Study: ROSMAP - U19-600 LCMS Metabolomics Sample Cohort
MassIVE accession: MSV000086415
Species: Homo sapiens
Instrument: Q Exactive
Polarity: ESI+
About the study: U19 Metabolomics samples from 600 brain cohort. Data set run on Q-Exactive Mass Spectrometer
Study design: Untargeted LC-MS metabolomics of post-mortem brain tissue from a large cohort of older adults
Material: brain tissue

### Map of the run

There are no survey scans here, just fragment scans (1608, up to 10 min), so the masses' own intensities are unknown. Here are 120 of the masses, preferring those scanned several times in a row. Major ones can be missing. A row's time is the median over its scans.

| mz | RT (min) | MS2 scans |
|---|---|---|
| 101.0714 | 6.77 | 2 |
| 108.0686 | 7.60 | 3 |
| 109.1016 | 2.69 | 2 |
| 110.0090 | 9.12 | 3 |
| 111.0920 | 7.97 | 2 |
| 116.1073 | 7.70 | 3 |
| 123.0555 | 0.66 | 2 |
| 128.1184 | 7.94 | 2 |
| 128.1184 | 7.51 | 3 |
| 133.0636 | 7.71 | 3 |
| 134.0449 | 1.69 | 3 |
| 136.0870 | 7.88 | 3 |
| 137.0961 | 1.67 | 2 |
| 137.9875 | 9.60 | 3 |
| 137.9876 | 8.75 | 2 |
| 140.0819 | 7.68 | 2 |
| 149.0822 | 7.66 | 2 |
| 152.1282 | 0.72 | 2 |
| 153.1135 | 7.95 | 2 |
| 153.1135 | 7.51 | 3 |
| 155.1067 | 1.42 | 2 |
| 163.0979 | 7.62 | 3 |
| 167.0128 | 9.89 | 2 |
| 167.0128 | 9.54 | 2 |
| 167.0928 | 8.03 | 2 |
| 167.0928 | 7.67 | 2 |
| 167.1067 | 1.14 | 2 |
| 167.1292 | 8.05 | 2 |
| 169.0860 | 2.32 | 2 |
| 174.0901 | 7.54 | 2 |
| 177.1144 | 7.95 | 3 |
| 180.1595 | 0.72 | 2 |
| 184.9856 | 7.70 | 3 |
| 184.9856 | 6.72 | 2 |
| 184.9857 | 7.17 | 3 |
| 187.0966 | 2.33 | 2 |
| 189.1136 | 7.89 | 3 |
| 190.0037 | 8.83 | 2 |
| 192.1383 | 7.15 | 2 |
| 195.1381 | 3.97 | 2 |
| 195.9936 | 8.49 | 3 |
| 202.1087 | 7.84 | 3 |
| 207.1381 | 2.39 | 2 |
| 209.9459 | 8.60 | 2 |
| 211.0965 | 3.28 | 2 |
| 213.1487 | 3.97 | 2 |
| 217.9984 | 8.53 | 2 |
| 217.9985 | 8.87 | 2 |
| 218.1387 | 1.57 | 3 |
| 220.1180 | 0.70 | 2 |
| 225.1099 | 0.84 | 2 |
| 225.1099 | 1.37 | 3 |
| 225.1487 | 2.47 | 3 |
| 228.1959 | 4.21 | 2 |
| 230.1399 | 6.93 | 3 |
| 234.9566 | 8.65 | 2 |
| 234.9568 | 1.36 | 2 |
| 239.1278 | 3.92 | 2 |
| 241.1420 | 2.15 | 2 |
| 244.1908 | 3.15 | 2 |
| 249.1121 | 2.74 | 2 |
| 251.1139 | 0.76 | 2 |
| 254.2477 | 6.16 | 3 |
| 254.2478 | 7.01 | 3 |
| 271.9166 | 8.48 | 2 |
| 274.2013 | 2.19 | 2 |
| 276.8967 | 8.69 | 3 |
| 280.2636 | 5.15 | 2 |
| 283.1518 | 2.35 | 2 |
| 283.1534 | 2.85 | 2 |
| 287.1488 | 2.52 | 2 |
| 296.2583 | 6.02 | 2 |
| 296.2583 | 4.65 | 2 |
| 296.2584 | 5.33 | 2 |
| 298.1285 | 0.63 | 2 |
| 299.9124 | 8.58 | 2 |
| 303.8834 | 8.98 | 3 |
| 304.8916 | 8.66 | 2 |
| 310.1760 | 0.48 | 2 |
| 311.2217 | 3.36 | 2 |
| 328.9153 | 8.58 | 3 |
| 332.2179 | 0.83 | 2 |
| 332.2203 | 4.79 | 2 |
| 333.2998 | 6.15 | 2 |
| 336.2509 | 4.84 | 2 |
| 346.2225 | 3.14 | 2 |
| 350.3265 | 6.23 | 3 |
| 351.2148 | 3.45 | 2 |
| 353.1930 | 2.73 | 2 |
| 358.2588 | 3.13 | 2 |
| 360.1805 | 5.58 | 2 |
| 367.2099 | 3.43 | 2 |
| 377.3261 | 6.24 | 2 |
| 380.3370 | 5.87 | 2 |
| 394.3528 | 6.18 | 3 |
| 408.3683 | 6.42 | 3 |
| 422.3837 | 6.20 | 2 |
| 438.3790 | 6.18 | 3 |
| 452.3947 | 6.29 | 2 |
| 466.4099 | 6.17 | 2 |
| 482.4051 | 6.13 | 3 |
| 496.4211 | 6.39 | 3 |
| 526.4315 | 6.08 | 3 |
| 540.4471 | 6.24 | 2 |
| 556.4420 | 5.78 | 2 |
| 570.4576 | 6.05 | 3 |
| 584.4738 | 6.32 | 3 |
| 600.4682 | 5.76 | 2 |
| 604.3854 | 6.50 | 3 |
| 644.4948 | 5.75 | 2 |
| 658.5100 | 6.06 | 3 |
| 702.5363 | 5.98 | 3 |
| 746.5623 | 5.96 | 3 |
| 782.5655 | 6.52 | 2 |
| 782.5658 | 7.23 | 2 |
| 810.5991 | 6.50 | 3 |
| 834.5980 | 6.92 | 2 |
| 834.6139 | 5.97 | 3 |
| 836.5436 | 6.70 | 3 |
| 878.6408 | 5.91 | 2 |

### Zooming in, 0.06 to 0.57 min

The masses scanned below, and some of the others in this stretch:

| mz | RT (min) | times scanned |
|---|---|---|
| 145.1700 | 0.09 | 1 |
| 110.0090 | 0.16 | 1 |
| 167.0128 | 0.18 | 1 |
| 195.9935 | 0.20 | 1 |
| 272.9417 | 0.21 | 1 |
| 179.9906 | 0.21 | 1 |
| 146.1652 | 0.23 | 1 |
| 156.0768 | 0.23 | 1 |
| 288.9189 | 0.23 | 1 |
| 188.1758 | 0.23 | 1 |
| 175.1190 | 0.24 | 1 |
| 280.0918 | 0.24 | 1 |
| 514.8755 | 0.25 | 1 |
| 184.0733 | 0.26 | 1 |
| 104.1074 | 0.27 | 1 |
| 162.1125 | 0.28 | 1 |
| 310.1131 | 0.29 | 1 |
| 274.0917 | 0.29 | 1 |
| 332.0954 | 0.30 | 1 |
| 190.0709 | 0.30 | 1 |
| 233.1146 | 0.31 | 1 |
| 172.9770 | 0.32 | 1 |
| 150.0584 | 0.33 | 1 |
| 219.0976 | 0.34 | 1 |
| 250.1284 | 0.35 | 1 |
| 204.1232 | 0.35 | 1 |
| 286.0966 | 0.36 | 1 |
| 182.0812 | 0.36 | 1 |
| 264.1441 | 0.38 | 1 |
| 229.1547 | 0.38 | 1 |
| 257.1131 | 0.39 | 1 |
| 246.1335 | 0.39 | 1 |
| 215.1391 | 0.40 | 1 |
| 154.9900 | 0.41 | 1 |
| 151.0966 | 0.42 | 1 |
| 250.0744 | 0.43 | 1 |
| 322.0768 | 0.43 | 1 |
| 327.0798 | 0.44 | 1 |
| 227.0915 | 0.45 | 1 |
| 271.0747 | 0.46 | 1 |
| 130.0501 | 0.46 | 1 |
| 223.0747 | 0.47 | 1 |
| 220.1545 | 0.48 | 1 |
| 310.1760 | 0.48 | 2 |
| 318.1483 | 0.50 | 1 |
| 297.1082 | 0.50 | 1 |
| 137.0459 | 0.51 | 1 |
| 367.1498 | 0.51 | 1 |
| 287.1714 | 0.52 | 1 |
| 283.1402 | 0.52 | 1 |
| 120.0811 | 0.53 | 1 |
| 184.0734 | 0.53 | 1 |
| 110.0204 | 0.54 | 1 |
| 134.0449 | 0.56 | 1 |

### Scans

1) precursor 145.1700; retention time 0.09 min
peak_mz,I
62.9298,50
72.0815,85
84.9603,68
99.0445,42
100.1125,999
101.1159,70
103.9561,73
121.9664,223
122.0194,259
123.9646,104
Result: C8H21N2+; most likely C8H20N2 as [M+H]+. No structure assigned. Likely class: Organonitrogen compounds.
Peaks:
- m/z 100.1125 C6H14N+ (C2H7N lost)
- m/z 72.0815 C4H10N+ (C4H11N lost)

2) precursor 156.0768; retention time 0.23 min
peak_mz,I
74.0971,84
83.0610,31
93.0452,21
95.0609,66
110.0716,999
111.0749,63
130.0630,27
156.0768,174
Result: histidine, NC(Cc1c[nH]cn1)C(=O)O; C6H9N3O2, [M+H]+. No standard was run.
Peaks:
- m/z 156.0768 precursor
- m/z 110.0716 C5H8N3+ histidine immonium
- m/z 95.0609 C5H7N2+ (CH3NO2 lost)
Structure candidates for C6H9N3O2 [M+H]+, most likely first:
- histidine, NC(Cc1c[nH]cn1)C(=O)O 91%
- other 9%

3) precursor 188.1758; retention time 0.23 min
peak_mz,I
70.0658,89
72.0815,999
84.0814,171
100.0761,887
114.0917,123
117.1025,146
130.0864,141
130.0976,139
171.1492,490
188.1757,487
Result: [M+H]+, C9H21N3O, CC(=O)NCCCNCCCCN, N1-Acetylspermidine [level 2].
Peaks:
- m/z 188.1757 precursor
- m/z 171.1492 C9H19N2O+ (NH3 lost)
- m/z 117.1025 C5H13N2O+ (piece *NCCCNC(C)=O)
- m/z 114.0917 C6H12NO+ (C3H10N2 lost)
- m/z 100.0761 C5H10NO+ (piece *CCCNC(C)=O)
- m/z 84.0814 C5H10N+
- m/z 72.0815 C4H10N+ (piece *CCCCN)
- m/z 70.0658 C4H8N+

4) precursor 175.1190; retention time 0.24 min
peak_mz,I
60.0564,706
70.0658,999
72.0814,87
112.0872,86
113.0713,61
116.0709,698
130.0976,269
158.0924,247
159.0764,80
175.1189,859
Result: [M+H]+, C6H14N4O2, N=C(N)NCCCC(N)C(=O)O, Arginine [level 2].
Peaks:
- m/z 175.1189 precursor
- m/z 158.0924 C6H12N3O2+ (NH3 lost)
- m/z 130.0976 C5H12N3O+ (CH3NO lost)
- m/z 116.0709 C5H10NO2+ (piece *CCCC(N)C(=O)O)
- m/z 113.0713 C5H9N2O+ (CH6N2O lost)
- m/z 112.0872 C5H10N3+ (CH5NO2 lost)
- m/z 72.0814 C4H10N+
- m/z 70.0658 C4H8N+

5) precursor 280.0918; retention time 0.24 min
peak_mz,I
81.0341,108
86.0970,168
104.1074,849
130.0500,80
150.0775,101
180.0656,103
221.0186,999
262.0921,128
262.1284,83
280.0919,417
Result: [M+Na]+ of C8H20NO6P, probably Glycero-3-phosphocholine, C[N+](C)(C)CCOP(=O)([O-])OCC(O)CO. Likely class: Glycerophospholipids.
Peaks:
- m/z 280.0919 precursor
- m/z 221.0186 C5H11NaO6P+ (piece *CCOP(=O)([O-])OCC(O)CO)
- m/z 130.0500 C5H8NO3+
- m/z 104.1074 C5H14NO+ choline
- m/z 86.0970 C5H12N+
- m/z 81.0341 C5H5O+
Structure candidates for C8H20NO6P [M+Na]+, most likely first:
- Glycero-3-phosphocholine, C[N+](C)(C)CCOP(=O)([O-])OCC(O)CO 90%
- other 10%

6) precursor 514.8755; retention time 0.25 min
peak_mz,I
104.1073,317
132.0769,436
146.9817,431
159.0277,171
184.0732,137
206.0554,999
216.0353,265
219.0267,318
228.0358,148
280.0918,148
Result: Fragments with one fitting formula: 104.1073 C5H14NO+.

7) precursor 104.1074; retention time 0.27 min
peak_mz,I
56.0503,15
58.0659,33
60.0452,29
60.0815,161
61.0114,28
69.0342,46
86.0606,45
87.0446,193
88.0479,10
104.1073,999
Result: Ion formula C5H14NO+; adduct and structure open. Possibly formed in the source.

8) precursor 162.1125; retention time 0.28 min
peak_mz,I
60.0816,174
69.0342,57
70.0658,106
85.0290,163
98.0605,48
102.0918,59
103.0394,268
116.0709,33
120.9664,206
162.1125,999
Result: Ion formula C7H16NO3+; adduct and structure open.
Peaks:
- m/z 162.1125 precursor
- m/z 116.0709 C5H10NO2+ (C2H6O lost)
- m/z 103.0394 C4H7O3+ (C3H9N lost)
- m/z 102.0918 C5H12NO+ (C2H4O2 lost)
- m/z 98.0605 C5H8NO+
- m/z 85.0290 C4H5O2+
- m/z 70.0658 C4H8N+ (C3H8O3 lost)
- m/z 69.0342 C4H5O+
- m/z 60.0816 C3H10N+

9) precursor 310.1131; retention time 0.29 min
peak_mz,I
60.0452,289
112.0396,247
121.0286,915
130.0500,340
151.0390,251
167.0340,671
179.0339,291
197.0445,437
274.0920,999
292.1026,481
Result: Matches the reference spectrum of N-acetylneuraminate. Formula C11H19NO9, ion [M+H]+, structure CC(=O)NC1C(O)CC(O)(C(=O)O)OC1C(O)C(O)CO. Ambiguous: Aceneuramic acid (CC(=O)NC(C(O)CC(=O)C(=O)O)C(O)C(O)C(O)CO) fits too.
Peaks:
- m/z 274.0920 C11H16NO7+ (2 H2O lost)
- m/z 197.0445 C9H9O5+
- m/z 179.0339 C9H7O4+
- m/z 167.0340 C8H7O4+
- m/z 151.0390 C8H7O3+
- m/z 130.0500 C5H8NO3+
- m/z 121.0286 C7H5O2+
- m/z 112.0396 C5H6NO2+
- m/z 60.0452 C2H6NO+

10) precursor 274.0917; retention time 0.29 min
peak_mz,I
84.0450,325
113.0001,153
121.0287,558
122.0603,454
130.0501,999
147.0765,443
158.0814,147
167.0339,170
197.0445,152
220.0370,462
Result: Appears at about the same time as scan 9, and the two masses fit one molecule, C11H19NO9, as [M+H]+ there and [M+H-2H2O]+ here. That would make the ion C11H16NO7+.
Peaks:
- m/z 220.0370 C11H8O5+•
- m/z 197.0445 C9H9O5+ (C2H7NO2 lost)
- m/z 167.0339 C8H7O4+
- m/z 158.0814 C7H12NO3+
- m/z 130.0501 C5H8NO3+
- m/z 122.0603 C7H8NO+
- m/z 121.0287 C7H5O2+
- m/z 84.0450 C4H6NO+

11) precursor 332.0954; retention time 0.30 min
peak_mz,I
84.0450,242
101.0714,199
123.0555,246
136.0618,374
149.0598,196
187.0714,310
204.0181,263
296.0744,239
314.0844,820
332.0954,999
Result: Comes out with scan 9, and the two masses fit one molecule, C11H19NO9, as [M+H]+ there and [M+Na]+ here. That would make the ion C11H19NNaO9+.

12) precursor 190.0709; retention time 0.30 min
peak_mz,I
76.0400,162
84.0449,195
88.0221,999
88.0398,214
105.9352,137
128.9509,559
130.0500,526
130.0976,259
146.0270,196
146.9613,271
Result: C7H12NO5+; most likely C7H11NO5 as [M+H]+. No structure assigned. Some main peaks are unassigned, so the spectrum may be mixed.

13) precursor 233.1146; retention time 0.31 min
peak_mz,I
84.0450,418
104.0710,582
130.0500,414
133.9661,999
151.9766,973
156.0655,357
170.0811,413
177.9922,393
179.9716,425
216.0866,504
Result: Fragments with one fitting formula: 130.0500 C5H8NO3+, 104.0710 C4H10NO2+, 84.0450 C4H6NO+.

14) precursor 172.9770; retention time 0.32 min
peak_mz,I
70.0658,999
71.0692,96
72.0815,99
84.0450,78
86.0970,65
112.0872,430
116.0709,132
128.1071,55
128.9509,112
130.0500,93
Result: Reads as iron adduct ion (FeC4H7NO3+). This scan alone may not settle the call.

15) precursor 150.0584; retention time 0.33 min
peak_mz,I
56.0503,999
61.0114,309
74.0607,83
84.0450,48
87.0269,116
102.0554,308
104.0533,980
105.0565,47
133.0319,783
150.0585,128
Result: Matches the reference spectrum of Methionine. Formula C5H11NO2S, ion [M+H]+, structure OC(=O)C(N)CCSC. Stereochemistry is not determined.
Peaks:
- m/z 150.0585 precursor
- m/z 133.0319 C5H9O2S+ (NH3 lost)
- m/z 104.0533 C4H10NS+ (CH2O2 lost)
- m/z 102.0554 C4H8NO2+ (CH4S lost)
- m/z 87.0269 C4H7S+ (CH5NO2 lost)
- m/z 84.0450 C4H6NO+
- m/z 74.0607 C3H8NO+ (C2H4OS lost)
- m/z 61.0114 C2H5S+ (C3H7NO2 lost)
- m/z 56.0503 C3H6N+ (C2H6O2S lost)

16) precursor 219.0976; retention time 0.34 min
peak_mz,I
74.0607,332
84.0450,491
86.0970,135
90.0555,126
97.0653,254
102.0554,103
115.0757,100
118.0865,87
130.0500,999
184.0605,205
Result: C8H15N2O5+; most likely C8H14N2O5 as [M+H]+. No structure assigned.
Peaks:
- m/z 184.0605 C8H10NO4+ (H2O + NH3 lost)
- m/z 130.0500 C5H8NO3+ (C3H7NO2 lost)
- m/z 118.0865 C5H12NO2+
- m/z 115.0757 C6H11O2+
- m/z 102.0554 C4H8NO2+
- m/z 97.0653 C6H9O+
- m/z 90.0555 C3H8NO2+
- m/z 86.0970 C5H12N+
- m/z 84.0450 C4H6NO+
- m/z 74.0607 C3H8NO+
Structure candidates for C8H14N2O5 [M+H]+, most likely first:
- N-lactoylglutamine, CC(O)C(=O)NC(CCC(N)=O)C(=O)O 16%
- CC(NC(=O)CCC(N)C(=O)O)C(=O)O 7%
- Alanine glutamate, CC(N)C(=O)NC(CCC(=O)O)C(=O)O 4%
- other 73%

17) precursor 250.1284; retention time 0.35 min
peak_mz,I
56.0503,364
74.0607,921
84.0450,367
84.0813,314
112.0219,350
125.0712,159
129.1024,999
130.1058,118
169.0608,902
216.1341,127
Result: Best ion formula, uncertain: C10H20NO6+. Some main peaks are unassigned, so the spectrum may be mixed.

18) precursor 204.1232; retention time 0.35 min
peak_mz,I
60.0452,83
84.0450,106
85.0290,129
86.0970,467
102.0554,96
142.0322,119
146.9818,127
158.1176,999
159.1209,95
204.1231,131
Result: Ion formula C9H18NO4+; adduct and structure open.
Peaks:
- m/z 204.1231 precursor
- m/z 158.1176 C8H16NO2+ (CH2O2 lost)
- m/z 102.0554 C4H8NO2+
- m/z 86.0970 C5H12N+
- m/z 85.0290 C4H5O2+
- m/z 84.0450 C4H6NO+
- m/z 60.0452 C2H6NO+

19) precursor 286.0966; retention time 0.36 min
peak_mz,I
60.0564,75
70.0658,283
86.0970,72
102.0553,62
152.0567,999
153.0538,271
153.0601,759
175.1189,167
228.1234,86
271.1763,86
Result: Fragments with one fitting formula: 102.0553 C4H8NO2+, 86.0970 C5H12N+.

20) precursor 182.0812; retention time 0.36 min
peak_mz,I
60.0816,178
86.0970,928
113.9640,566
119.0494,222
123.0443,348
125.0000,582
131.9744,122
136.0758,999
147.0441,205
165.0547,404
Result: [M+H]+ of C9H11NO3, probably Tyrosine, NC(Cc1ccc(O)cc1)C(=O)O.

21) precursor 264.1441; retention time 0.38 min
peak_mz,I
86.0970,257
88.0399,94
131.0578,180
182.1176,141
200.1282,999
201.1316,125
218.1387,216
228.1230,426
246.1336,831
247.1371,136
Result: C11H22NO6+; most likely C11H21NO6 as [M+H]+. No structure assigned.
Peaks:
- m/z 246.1336 C11H20NO5+ (H2O lost)
- m/z 228.1230 C11H18NO4+ (2 H2O lost)
- m/z 218.1387 C10H20NO4+ (CH2O2 lost)
- m/z 200.1282 C10H18NO3+ (CH2O2 + H2O lost)
- m/z 182.1176 C10H16NO2+
- m/z 88.0399 C3H6NO2+
- m/z 86.0970 C5H12N+
Structure candidates for C11H21NO6 [M+H]+, most likely first:
- CC(C)CC(NCC(=O)C(O)C(O)CO)C(=O)O 19%
- CC(C)CC(NCC1(O)OCC(O)C1O)C(=O)O (in silico) 6%
- other 75%

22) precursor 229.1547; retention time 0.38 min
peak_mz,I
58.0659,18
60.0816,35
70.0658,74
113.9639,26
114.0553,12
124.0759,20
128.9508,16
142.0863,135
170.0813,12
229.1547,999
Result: Tentatively Tmap, CC(C(=O)N1CCCC1C(=O)[O-])[N+](C)(C)C (C11H21N2O3, [M]+).
Peaks:
- m/z 229.1547 precursor
- m/z 170.0813 C8H12NO3+ (C3H9N lost)
- m/z 142.0863 C7H12NO2+ (C4H9NO lost)
- m/z 124.0759 C7H10NO+
- m/z 114.0553 C5H8NO2+
- m/z 70.0658 C4H8N+
- m/z 60.0816 C3H10N+
- m/z 58.0659 C3H8N+
Structure candidates for C11H20N2O3 [M]+, most likely first:
- Tmap, CC(C(=O)N1CCCC1C(=O)[O-])[N+](C)(C)C 68%
- other 32%

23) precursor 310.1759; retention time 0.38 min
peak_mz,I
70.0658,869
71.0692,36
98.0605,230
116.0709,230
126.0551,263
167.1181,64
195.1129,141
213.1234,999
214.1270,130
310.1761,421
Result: [M+H]+ of C15H23N3O4; probably Pro-Pro-Pro, O=C(O)C1CCCN1C(=O)C1CCCN1C(=O)C1CCCN1 or a near isomer.
Peaks:
- m/z 310.1761 precursor
- m/z 213.1234 C10H17N2O3+ (C5H7NO lost)
- m/z 195.1129 C10H15N2O2+
- m/z 167.1181 C9H15N2O+
- m/z 126.0551 C6H8NO2+
- m/z 116.0709 C5H10NO2+
- m/z 98.0605 C5H8NO+
- m/z 70.0658 C4H8N+

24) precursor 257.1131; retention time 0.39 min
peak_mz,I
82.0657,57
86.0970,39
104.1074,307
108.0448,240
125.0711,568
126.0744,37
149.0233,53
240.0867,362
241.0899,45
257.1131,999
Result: Tentatively 1-(beta-Ribofuranosyl)-1,4-dihydronicotinamide, NC(=O)C1=CN(C2OC(CO)C(O)C2O)C=CC1 (C11H16N2O5, [M+H]+).
Peaks:
- m/z 257.1131 precursor
- m/z 240.0867 C11H14NO5+ (NH3 lost)
- m/z 149.0233 C8H5O3+
- m/z 125.0711 C6H9N2O+
- m/z 108.0448 C6H6NO+
- m/z 104.1074 C5H14NO+
- m/z 86.0970 C5H12N+
- m/z 82.0657 C5H8N+
Structure candidates for C11H16N2O5 [M+H]+, most likely first:
- 1-(beta-Ribofuranosyl)-1,4-dihydronicotinamide, NC(=O)C1=CN(C2OC(CO)C(O)C2O)C=CC1 53%
- O=C(NC1OC(CO)C(O)C1O)C1=CN=CCC1 4%
- other 43%

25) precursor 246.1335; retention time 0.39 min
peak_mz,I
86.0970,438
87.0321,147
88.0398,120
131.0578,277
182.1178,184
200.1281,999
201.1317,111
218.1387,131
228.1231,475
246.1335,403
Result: Comes out with scan 21, and the two masses fit one molecule, C11H21NO6, as [M+H]+ there and [M+H-H2O]+ here. So this ion is probably C11H20NO5+.
Peaks:
- m/z 246.1335 precursor
- m/z 228.1231 C11H18NO4+ (H2O lost)
- m/z 218.1387 C10H20NO4+ (CO lost)
- m/z 200.1281 C10H18NO3+ (CH2O2 lost)
- m/z 182.1178 C10H16NO2+ (CH2O2 + H2O lost)
- m/z 88.0398 C3H6NO2+
- m/z 86.0970 C5H12N+

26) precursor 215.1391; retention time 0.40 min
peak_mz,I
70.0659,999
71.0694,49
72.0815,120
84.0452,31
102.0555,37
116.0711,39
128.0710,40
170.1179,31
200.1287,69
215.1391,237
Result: C10H19N2O3+; most likely C10H18N2O3 as [M+H]+. No structure assigned. Likely class: Carboxylic acids and derivatives.
Peaks:
- m/z 215.1391 precursor
- m/z 72.0815 C4H10N+
- m/z 70.0659 C4H8N+
Structure candidates for C10H18N2O3 [M+H]+, most likely first:
- H-Pro-Val-OH, CC(C)C(NC(=O)C1CCCN1)C(=O)O 48%
- other 52%

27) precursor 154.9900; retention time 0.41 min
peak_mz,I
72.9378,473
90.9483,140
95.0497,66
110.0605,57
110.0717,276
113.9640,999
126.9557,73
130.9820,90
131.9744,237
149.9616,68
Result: Reads as inorganic or metal-containing ion.

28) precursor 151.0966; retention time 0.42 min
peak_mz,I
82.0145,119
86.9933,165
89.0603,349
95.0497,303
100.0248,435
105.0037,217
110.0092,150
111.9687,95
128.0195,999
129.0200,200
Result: Ion formula C6H15O4+; adduct and structure open. Some main peaks are unassigned, so the spectrum may be mixed.

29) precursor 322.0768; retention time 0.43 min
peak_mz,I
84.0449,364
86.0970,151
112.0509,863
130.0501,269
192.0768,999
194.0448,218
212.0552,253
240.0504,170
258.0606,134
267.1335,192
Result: C11H16NO10+; most likely C11H15NO10 as [M+H]+. No structure assigned.

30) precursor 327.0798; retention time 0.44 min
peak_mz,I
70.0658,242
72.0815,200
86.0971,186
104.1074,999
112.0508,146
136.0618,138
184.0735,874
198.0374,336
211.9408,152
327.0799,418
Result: Mass differences fit C5H7NO3 to 198.0374. Fragments with one fitting formula: 136.0618 C5H6N5+, 112.0508 C4H6N3O+, 104.1074 C5H14NO+, 86.0971 C5H12N+, 70.0658 C4H8N+. Formula candidates: C11H16N2NaO8+, score 0.39.

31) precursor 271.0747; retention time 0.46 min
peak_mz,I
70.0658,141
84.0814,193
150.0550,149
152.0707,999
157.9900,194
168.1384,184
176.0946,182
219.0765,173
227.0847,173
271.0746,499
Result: C11H15N2O4S+; most likely C11H14N2O4S as [M+H]+. No structure assigned.
Peaks:
- m/z 271.0746 precursor
- m/z 227.0847 C10H15N2O2S+ (CO2 lost)
- m/z 219.0765 C11H11N2O3+
- m/z 176.0946 C10H12N2O+•
- m/z 152.0707 C8H10NO2+
- m/z 150.0550 C8H8NO2+
- m/z 84.0814 C5H10N+
- m/z 70.0658 C4H8N+
Structure candidates for C11H14N2O4S [M+H]+, most likely first:
- Cc1ncc(CO)c(C2NC(C(=O)O)CS2)c1O 23%
- Cc1ncc(CO)c(C=NC(CS)C(=O)O)c1O (in silico) 4%
- other 73%

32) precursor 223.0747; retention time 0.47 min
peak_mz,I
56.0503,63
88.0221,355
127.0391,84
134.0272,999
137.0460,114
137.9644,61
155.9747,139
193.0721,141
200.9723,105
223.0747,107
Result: [M+H]+ of C7H14N2O4S, probably Cystathionine, NC(CCSCC(N)C(=O)O)C(=O)O. Likely class: Carboxylic acids and derivatives.
Peaks:
- m/z 223.0747 precursor
- m/z 134.0272 C4H8NO2S+ (C3H7NO2 lost)
- m/z 127.0391 C6H7O3+
- m/z 88.0221 C3H6NS+
- m/z 56.0503 C3H6N+
Structure candidates for C7H14N2O4S [M+H]+, most likely first:
- Cystathionine, NC(CCSCC(N)C(=O)O)C(=O)O 76%
- other 24%

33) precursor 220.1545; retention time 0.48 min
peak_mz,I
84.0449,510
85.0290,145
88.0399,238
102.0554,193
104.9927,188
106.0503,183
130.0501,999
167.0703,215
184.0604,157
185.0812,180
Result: Best ion formula, uncertain: C10H22NO4+. Some main peaks are unassigned, so the spectrum may be mixed.

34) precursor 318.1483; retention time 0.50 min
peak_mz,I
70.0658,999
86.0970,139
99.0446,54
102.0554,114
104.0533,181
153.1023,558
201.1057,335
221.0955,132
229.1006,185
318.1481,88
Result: [M+H]+ of C13H23N3O4S; a weak lead is Pro-Met-Ala, CSCCC(NC(=O)C1CCCN1)C(=O)NC(C)C(=O)O or something close to it.
Peaks:
- m/z 318.1481 precursor
- m/z 229.1006 C10H17N2O2S+ (C3H7NO2 lost)
- m/z 221.0955 C8H17N2O3S+ (C5H7NO lost)
- m/z 201.1057 C9H17N2OS+
- m/z 153.1023 C8H13N2O+
- m/z 104.0533 C4H10NS+
- m/z 102.0554 C4H8NO2+
- m/z 99.0446 C5H7O2+
- m/z 86.0970 C5H12N+
- m/z 70.0658 C4H8N+

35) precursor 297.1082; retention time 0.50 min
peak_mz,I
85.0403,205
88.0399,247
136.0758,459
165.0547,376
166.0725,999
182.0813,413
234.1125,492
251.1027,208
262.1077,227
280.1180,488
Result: [M+H]+ of C13H16N2O6; a weak lead is Aspartyltyrosine, NC(CC(=O)O)C(=O)NC(Cc1ccc(O)cc1)C(=O)O or something close to it.
Peaks:
- m/z 251.1027 C12H15N2O4+ (CH2O2 lost)
- m/z 182.0813 C9H12NO3+
- m/z 166.0725 C5H12NO5+
- m/z 165.0547 C9H9O3+
- m/z 136.0758 C8H10NO+
- m/z 88.0399 C3H6NO2+
- m/z 85.0403 C3H5N2O+

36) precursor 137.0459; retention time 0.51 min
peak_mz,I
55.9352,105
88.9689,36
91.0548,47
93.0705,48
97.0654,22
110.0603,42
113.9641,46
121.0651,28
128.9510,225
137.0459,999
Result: Best ion formula, uncertain: C5H5N4O+. This scan alone may not settle the call.

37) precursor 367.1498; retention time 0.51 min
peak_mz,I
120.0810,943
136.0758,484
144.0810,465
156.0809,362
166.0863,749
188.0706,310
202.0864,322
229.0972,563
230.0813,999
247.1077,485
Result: C17H23N2O7+; most likely C17H22N2O7 as [M+H]+. No structure assigned.
Peaks:
- m/z 247.1077 C13H15N2O3+
- m/z 230.0813 C13H12NO3+
- m/z 229.0972 C13H13N2O2+
- m/z 202.0864 C12H12NO2+
- m/z 188.0706 C11H10NO2+
- m/z 166.0863 C9H12NO2+
- m/z 156.0809 C11H10N+
- m/z 144.0810 C10H10N+
- m/z 136.0758 C8H10NO+
- m/z 120.0810 C8H10N+
Structure candidates for C17H22N2O7 [M+H]+, most likely first:
- Tryptophan 2-C-mannoside, NC(Cc1c(C2OC(CO)C(O)C(O)C2O)[nH]c2ccccc12)C(=O)O 28%
- 1-beta-D-Glucopyranosyl-L-tryptophan, NC(Cc1cn(C2OC(CO)C(O)C(O)C2O)c2ccccc12)C(=O)O 7%
- other 65%

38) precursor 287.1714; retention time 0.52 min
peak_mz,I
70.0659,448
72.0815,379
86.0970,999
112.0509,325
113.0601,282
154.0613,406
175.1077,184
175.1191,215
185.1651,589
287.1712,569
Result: C12H23N4O4+; most likely C12H22N4O4 as [M+H]+. No structure assigned. Likely class: Carboxylic acids and derivatives.
Peaks:
- m/z 287.1712 precursor
- m/z 185.1651 C10H21N2O+
- m/z 175.1191 C6H15N4O2+
- m/z 175.1077 C7H15N2O3+
- m/z 154.0613 C6H8N3O2+
- m/z 113.0601 C6H9O2+
- m/z 112.0509 C4H6N3O+
- m/z 86.0970 C5H12N+
- m/z 72.0815 C4H10N+
- m/z 70.0659 C4H8N+

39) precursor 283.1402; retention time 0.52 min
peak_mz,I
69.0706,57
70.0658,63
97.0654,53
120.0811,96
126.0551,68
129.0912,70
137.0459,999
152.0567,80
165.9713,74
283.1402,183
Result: C12H19N4O4+; most likely C12H18N4O4 as [M+H]+. No structure assigned. This scan alone may not settle the call.
Peaks:
- m/z 283.1402 precursor
- m/z 137.0459 C5H5N4O+
- m/z 129.0912 C7H13O2+
- m/z 126.0551 C6H8NO2+
- m/z 120.0811 C8H10N+
- m/z 97.0654 C6H9O+
- m/z 70.0658 C4H8N+
- m/z 69.0706 C5H9+
Structure candidates for C12H18N4O4 [M+H]+, most likely first:
- N=C(N)NCCCC(C(=O)O)n1c(C=O)ccc1CO (in silico) 11%
- NC(N)=NCCCC(N=Cc1ccc(CO)o1)C(=O)O 7%
- other 82%

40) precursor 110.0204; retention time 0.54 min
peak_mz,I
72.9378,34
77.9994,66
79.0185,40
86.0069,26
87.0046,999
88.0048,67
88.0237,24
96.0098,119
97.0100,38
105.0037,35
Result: Reads as inorganic or metal-containing ion. This scan alone may not settle the call.

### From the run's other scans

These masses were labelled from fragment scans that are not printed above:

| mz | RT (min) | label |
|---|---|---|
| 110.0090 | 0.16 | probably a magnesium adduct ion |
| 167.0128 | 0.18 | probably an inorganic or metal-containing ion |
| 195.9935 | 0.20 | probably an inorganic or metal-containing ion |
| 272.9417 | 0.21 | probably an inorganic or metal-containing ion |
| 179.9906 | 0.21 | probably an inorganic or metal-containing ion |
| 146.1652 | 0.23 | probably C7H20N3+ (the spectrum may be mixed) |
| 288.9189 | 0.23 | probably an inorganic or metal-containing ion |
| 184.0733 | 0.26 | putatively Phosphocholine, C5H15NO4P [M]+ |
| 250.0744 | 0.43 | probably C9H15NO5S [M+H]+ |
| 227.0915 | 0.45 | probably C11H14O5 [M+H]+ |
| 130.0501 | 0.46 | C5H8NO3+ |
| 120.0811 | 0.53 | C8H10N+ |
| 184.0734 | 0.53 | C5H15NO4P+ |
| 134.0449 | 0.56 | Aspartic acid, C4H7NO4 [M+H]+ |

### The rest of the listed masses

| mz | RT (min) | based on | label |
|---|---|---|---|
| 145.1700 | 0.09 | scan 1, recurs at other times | probably C8H20N2 [M+H]+ (perhaps background, or a peak's tail) |
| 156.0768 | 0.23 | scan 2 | histidine, C6H9N3O2 [M+H]+ |
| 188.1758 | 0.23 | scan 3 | putatively N1-Acetylspermidine, C9H21N3O [M+H]+ |
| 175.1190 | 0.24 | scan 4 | putatively Arginine, C6H14N4O2 [M+H]+ |
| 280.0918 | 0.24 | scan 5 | likely Glycero-3-phosphocholine, C8H20NO6P [M+Na]+ |
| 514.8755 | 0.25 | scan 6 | unlabelled |
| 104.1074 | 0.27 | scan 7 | probably C5H14NO+ |
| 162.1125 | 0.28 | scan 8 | C7H16NO3+ |
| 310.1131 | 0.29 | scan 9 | putatively N-acetylneuraminate or an isomer, C11H19NO9 [M+H]+ |
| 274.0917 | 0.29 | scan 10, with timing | probably [M+H-2H2O]+ of the molecule that gives 310.1131 (putatively N-acetylneuraminate or an isomer) |
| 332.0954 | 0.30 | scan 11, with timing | probably [M+Na]+ of the molecule that gives 310.1131 (putatively N-acetylneuraminate or an isomer) |
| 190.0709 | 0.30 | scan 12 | probably C7H11NO5 [M+H]+ (the spectrum may be mixed) |
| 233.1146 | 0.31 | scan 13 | unlabelled |
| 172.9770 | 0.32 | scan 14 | probably an iron adduct ion |
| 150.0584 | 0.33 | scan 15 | putatively Methionine, C5H11NO2S [M+H]+ |
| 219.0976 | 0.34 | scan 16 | probably C8H14N2O5 [M+H]+ |
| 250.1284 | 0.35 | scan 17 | tentatively C10H20NO6+ (the spectrum may be mixed) |
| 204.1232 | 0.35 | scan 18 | C9H18NO4+ |
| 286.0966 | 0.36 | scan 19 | unlabelled |
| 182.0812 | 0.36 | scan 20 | likely Tyrosine, C9H11NO3 [M+H]+ |
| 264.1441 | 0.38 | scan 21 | probably C11H21NO6 [M+H]+ |
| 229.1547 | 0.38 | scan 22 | tentatively Tmap, C11H21N2O3 [M]+ |
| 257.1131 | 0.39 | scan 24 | tentatively 1-(beta-Ribofuranosyl)-1,4-dihydronicotinamide, C11H16N2O5 [M+H]+ |
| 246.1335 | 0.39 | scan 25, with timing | probably [M+H-H2O]+ of the molecule that gives 264.1441 (C11H21NO6) |
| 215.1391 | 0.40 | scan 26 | probably C10H18N2O3 [M+H]+ |
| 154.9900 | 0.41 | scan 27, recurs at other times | probably an inorganic or metal-containing ion (perhaps background, or a peak's tail) |
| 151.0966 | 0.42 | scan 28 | probably C6H15O4+ (the spectrum may be mixed) |
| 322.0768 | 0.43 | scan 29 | probably C11H15NO10 [M+H]+ |
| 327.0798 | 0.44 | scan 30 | unlabelled |
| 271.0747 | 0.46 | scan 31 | probably C11H14N2O4S [M+H]+ |
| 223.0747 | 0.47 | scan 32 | likely Cystathionine, C7H14N2O4S [M+H]+ |
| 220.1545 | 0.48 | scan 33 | tentatively C10H22NO4+ (the spectrum may be mixed) |
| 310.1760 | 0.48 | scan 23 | likely Pro-Pro-Pro or an isomer, C15H23N3O4 [M+H]+ |
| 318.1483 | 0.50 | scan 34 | tentatively Pro-Met-Ala or an isomer, C13H23N3O4S [M+H]+ |
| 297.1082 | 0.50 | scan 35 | tentatively Aspartyltyrosine or an isomer, C13H16N2O6 [M+H]+ |
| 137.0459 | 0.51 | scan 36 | tentatively C5H5N4O+ |
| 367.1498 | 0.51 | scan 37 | probably C17H22N2O7 [M+H]+ |
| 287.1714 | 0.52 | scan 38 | probably C12H22N4O4 [M+H]+ |
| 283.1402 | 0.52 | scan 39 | probably C12H18N4O4 [M+H]+ |
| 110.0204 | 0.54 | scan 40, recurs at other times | probably an inorganic or metal-containing ion (perhaps background, or a peak's tail) |

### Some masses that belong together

- At 0.29 min, 3 masses probably come from one molecule, putatively N-acetylneuraminate or an isomer (C11H19NO9): 310.1131 [M+H]+, 332.0954 [M+Na]+ and 274.0917 [M+H-2H2O]+.
- At 0.38 min, 2 masses probably come from one molecule, C11H21NO6: 264.1441 [M+H]+ and 246.1335 [M+H-H2O]+.